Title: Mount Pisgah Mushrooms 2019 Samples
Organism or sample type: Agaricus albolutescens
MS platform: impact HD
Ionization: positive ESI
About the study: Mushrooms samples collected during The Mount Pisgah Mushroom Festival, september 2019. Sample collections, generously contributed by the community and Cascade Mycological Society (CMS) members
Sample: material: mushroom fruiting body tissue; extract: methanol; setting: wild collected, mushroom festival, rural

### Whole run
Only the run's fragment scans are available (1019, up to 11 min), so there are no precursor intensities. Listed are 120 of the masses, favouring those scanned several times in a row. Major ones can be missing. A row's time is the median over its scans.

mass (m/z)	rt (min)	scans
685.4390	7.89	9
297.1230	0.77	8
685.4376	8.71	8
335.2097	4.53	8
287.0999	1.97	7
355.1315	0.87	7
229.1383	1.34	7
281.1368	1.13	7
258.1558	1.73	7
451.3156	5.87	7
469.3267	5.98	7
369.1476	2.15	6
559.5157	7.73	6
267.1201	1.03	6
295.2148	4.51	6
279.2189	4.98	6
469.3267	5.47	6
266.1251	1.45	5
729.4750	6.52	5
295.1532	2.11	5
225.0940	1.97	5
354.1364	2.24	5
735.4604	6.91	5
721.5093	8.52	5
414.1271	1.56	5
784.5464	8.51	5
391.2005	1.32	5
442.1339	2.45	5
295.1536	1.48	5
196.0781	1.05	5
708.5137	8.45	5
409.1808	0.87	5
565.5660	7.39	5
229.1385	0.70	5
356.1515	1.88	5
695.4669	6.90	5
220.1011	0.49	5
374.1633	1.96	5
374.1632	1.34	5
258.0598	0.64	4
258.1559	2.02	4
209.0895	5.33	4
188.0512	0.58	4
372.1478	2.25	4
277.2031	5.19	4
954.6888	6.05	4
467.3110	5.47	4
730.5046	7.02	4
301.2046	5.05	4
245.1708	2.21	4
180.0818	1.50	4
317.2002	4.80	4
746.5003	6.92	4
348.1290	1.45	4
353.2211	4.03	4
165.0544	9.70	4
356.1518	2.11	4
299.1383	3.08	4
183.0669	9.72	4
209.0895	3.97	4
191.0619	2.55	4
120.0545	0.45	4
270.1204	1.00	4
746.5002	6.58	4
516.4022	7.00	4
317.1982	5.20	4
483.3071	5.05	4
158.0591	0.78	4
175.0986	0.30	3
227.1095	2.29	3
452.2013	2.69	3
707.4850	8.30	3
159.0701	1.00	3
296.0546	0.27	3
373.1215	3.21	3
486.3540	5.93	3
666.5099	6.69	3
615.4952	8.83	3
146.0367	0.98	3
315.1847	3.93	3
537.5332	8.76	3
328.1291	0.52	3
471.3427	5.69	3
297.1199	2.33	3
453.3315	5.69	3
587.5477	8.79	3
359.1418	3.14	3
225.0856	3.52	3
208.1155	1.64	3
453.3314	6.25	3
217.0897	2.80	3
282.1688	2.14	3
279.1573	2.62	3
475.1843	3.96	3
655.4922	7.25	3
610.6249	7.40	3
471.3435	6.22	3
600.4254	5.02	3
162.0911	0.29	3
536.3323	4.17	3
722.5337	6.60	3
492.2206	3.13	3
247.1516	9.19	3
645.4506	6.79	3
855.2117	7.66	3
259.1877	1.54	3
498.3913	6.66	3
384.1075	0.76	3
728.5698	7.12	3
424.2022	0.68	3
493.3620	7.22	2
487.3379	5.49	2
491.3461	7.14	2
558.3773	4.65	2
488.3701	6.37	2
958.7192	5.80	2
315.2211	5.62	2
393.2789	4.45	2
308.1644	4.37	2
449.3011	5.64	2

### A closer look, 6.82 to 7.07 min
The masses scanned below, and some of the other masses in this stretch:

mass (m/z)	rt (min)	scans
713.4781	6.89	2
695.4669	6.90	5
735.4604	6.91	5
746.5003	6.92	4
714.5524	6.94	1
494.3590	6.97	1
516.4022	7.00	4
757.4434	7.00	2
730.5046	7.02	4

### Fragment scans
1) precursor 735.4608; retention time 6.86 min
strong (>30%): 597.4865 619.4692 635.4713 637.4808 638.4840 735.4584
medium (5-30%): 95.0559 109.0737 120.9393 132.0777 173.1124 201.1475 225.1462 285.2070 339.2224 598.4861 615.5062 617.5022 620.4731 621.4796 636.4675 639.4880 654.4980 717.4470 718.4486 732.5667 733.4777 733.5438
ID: A weak lead: PA 36:4;O, C39H69O9P, [M+Na]+.

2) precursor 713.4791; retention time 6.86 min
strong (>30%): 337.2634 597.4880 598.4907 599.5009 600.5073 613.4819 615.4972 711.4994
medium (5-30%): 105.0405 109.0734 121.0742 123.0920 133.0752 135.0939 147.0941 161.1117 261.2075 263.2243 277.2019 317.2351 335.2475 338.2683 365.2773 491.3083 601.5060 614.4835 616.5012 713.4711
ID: Appears at about the same time as scan 1, and together they fit one molecule, C39H69O9P, as [M+Na]+ there and [M+H]+ here. Going by this scan only: Fragments with one fitting formula: 123.0920 C7H11N2+.

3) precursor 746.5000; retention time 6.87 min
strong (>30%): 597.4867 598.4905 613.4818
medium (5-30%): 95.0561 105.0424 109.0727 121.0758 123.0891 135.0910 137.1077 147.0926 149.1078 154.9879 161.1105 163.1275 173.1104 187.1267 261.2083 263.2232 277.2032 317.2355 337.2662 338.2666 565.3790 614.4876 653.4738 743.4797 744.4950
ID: Tentative composition C39H73NO10P+. A better scan would help confirm this.

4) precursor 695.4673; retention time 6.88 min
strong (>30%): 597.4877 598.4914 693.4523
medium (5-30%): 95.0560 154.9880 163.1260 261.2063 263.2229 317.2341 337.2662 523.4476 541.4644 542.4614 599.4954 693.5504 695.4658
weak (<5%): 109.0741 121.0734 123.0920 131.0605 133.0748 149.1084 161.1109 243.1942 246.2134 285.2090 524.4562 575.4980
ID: Tentative composition C39H68O8P+. (p = 0.60).
Fragment ions: 243.1942 = C14H27O3+; 261.2063 = C14H29O4+; 263.2229 = C14H31O4+; 541.4644 = C36H61O3+; 597.4877 = C39H65O4+ (H3PO4 lost); 695.4658 = precursor

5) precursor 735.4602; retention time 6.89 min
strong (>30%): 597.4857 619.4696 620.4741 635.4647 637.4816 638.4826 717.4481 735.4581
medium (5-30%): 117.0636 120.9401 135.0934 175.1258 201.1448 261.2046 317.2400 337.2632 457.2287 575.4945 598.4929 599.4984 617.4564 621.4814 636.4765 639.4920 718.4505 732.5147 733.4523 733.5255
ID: Tentative composition C39H69NaO9P+. A better scan would help confirm this.

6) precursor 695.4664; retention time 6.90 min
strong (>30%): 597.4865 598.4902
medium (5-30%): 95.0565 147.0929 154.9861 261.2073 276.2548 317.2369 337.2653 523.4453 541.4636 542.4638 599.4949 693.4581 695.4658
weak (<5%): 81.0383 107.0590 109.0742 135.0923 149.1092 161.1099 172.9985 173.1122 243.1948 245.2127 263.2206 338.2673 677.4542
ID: Tentative composition C39H68O8P+. (p = 0.60).
Fragment ions: 243.1948 = C14H27O3+; 261.2073 = C14H29O4+; 263.2206 = C14H31O4+; 541.4636 = C36H61O3+; 597.4865 = C39H65O4+ (H3PO4 lost); 695.4658 = precursor

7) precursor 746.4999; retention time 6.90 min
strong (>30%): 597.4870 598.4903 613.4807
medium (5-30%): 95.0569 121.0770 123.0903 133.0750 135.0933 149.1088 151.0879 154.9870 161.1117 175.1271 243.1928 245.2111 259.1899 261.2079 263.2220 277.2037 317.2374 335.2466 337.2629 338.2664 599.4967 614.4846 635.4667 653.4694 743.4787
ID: Tentative composition C39H73NO10P+. A better scan would help confirm this.

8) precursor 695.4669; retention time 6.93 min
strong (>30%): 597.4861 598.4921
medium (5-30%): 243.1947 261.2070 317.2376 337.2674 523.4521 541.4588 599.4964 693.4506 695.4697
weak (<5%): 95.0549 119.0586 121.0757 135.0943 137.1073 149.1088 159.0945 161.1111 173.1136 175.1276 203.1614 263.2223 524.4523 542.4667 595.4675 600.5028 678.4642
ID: Tentative composition C39H68O8P+. (p = 0.60).
Fragment ions: 243.1947 = C14H27O3+; 261.2070 = C14H29O4+; 523.4521 = C36H59O2+; 541.4588 = C36H61O3+; 597.4861 = C39H65O4+ (H3PO4 lost); 695.4697 = precursor

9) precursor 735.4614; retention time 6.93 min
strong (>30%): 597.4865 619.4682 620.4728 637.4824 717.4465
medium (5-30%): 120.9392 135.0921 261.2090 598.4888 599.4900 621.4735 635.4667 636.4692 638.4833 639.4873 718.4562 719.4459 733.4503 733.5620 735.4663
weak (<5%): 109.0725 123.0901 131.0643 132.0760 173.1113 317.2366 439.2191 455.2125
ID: Tentative composition C39H69NaO9P+. A better scan would help confirm this.

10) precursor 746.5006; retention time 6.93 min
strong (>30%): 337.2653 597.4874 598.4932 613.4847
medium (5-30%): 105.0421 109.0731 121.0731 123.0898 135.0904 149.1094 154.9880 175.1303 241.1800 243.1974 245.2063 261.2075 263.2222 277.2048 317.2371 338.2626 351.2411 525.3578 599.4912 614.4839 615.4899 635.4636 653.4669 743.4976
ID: Tentative composition C39H73NO10P+. A better scan would help confirm this. (p = 0.70).
Fragment ions: 241.1800 = C14H25O3+; 243.1974 = C17H25N+•; 261.2075 = C14H29O4+; 263.2222 = C14H31O4+; 277.2048 = C17H27NO2+•; 635.4636 = C34H68O8P+

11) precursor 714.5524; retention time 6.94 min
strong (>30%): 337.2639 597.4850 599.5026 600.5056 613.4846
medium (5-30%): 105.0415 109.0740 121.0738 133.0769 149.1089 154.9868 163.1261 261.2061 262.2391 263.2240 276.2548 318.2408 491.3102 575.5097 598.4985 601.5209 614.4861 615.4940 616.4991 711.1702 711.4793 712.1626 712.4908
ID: A weak lead: HexCer 34:1;O4, C40H77NO10, [M+H-H2O]+. (p = 0.57).
Fragment ions: 261.2061 = C14H29O4+; 263.2240 = C17H29NO+•; 276.2548 = C15H34NO3+; 597.4850 = C39H65O4+; 598.4985 = C39H66O4+•; 599.5026 = C39H67O4+; 601.5209 = C39H69O4+; 613.4846 = C39H65O5+

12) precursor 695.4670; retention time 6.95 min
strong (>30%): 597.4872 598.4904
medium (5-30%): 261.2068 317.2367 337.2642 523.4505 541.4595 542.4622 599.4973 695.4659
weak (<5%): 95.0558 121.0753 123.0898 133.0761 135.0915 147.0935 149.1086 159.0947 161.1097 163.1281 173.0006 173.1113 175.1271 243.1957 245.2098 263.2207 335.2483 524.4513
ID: Tentative composition C39H68O8P+. (p = 0.60).
Fragment ions: 243.1957 = C14H27O3+; 261.2068 = C14H29O4+; 541.4595 = C36H61O3+; 597.4872 = C39H65O4+ (H3PO4 lost); 695.4659 = precursor

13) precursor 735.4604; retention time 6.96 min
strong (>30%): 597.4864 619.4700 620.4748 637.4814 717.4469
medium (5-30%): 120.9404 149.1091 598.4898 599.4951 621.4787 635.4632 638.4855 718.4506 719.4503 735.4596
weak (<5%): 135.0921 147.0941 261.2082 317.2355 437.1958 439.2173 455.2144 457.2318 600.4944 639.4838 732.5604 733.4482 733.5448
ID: Tentative composition C39H69NaO9P+. A better scan would help confirm this.

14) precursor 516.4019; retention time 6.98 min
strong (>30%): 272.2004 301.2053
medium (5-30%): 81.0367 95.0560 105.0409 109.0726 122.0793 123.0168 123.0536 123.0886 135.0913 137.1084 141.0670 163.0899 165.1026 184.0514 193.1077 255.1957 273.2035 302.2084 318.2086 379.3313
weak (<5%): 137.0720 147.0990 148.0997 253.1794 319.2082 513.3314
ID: Fragments with one fitting formula: 165.1026 C9H13N2O+, 135.0913 C8H11N2+.

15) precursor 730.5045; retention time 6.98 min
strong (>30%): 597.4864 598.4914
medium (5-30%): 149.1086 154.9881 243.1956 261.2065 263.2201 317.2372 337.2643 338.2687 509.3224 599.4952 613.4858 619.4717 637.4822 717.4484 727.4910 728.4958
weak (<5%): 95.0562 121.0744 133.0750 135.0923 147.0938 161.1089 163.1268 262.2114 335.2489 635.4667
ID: Tentative composition C39H73NO9P+. A better scan would help confirm this.

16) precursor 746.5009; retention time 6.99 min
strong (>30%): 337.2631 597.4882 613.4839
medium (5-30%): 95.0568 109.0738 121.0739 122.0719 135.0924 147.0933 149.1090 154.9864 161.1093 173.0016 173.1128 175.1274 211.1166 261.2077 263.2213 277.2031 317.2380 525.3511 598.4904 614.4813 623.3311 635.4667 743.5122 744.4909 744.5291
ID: Tentative composition C39H73NO10P+. A better scan would help confirm this. (p = 0.69).
Fragment ions: 211.1166 = C8H19O6+; 261.2077 = C17H27NO+•; 263.2213 = C14H31O4+; 277.2031 = C17H27NO2+•; 614.4813 = C38H64NO5+; 635.4667 = C34H68O8P+

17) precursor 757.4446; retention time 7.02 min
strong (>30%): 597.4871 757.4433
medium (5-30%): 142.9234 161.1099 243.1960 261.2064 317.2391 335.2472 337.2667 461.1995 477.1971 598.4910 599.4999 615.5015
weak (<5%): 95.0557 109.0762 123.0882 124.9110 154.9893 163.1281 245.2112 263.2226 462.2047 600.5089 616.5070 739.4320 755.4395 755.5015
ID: Fragments with one fitting formula: 109.0762 C6H9N2+.

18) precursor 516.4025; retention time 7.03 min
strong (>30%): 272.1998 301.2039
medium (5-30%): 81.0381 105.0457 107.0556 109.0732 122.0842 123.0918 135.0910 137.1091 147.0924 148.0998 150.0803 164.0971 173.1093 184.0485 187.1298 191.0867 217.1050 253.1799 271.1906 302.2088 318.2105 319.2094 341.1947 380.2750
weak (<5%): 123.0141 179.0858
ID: Fragments with one fitting formula: 135.0910 C8H11N2+, 123.0918 C7H11N2+.

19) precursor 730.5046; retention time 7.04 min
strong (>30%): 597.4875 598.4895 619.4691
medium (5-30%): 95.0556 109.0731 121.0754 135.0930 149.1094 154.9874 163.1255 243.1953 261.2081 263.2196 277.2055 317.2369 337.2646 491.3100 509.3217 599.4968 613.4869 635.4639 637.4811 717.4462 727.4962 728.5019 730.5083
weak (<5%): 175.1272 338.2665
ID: Tentative composition C39H73NO9P+. A better scan would help confirm this.

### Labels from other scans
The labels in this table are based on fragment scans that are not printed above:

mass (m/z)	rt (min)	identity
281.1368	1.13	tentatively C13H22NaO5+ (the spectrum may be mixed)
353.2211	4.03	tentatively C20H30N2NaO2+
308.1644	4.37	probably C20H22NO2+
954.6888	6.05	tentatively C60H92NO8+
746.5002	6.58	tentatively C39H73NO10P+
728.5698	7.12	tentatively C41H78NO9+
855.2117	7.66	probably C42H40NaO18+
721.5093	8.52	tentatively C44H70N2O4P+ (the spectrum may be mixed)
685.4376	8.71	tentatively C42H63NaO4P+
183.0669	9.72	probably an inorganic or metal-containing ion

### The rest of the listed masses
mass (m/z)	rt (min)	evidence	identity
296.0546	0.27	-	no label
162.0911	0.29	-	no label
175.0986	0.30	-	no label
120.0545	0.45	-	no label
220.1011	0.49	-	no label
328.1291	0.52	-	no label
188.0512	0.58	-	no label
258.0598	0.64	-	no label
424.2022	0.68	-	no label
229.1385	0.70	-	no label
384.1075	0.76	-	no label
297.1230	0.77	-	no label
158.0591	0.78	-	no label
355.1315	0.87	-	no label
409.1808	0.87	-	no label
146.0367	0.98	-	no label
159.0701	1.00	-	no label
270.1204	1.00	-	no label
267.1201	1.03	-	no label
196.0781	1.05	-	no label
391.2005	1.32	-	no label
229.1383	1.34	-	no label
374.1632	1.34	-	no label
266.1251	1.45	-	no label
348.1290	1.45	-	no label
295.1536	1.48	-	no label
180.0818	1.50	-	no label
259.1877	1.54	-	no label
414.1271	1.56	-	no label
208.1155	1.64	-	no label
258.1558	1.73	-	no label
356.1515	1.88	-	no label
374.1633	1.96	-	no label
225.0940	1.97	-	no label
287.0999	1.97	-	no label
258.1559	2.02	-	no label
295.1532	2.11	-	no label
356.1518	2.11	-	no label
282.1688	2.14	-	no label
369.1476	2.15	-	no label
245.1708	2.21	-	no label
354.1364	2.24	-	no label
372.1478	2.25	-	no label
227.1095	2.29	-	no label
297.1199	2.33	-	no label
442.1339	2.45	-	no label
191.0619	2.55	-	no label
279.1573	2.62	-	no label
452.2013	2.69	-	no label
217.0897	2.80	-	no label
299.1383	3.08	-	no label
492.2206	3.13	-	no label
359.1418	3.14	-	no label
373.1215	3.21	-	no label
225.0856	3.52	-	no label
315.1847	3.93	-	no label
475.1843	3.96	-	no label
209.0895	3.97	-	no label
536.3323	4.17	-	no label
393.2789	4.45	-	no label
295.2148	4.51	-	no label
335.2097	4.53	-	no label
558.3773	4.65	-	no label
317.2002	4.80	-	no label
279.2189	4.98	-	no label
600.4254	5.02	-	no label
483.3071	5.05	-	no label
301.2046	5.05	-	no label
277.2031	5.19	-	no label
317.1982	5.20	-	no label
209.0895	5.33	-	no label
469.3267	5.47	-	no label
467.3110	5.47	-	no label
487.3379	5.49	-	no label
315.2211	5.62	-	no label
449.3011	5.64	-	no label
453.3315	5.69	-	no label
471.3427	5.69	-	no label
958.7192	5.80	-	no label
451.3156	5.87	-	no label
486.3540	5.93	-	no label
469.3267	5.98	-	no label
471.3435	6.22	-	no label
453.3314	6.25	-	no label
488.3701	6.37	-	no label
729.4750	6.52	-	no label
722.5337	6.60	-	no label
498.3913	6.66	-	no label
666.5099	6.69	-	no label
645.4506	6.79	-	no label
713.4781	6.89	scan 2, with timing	probably [M+H]+ of the molecule that gives 735.4604 (tentatively PA 36:4;O)
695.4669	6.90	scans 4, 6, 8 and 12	tentatively C39H68O8P+
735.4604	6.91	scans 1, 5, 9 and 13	tentatively PA 36:4;O, C39H69O9P [M+Na]+
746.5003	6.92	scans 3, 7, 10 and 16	tentatively C39H73NO10P+
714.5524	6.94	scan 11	tentatively HexCer 34:1;O4, C40H77NO10 [M+H-H2O]+
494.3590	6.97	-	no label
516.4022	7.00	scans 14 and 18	no label
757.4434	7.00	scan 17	no label
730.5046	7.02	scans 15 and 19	tentatively C39H73NO9P+
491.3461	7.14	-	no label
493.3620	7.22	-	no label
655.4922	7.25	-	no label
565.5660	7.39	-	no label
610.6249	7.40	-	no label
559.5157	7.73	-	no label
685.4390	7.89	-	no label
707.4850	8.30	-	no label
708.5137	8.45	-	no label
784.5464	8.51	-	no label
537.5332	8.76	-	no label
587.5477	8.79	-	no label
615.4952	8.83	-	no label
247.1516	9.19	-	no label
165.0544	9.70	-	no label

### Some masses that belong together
- At 6.91 min, 2 masses probably come from one molecule, tentatively PA 36:4;O (C39H69O9P): 735.4604 [M+Na]+ and 713.4781 [M+H]+.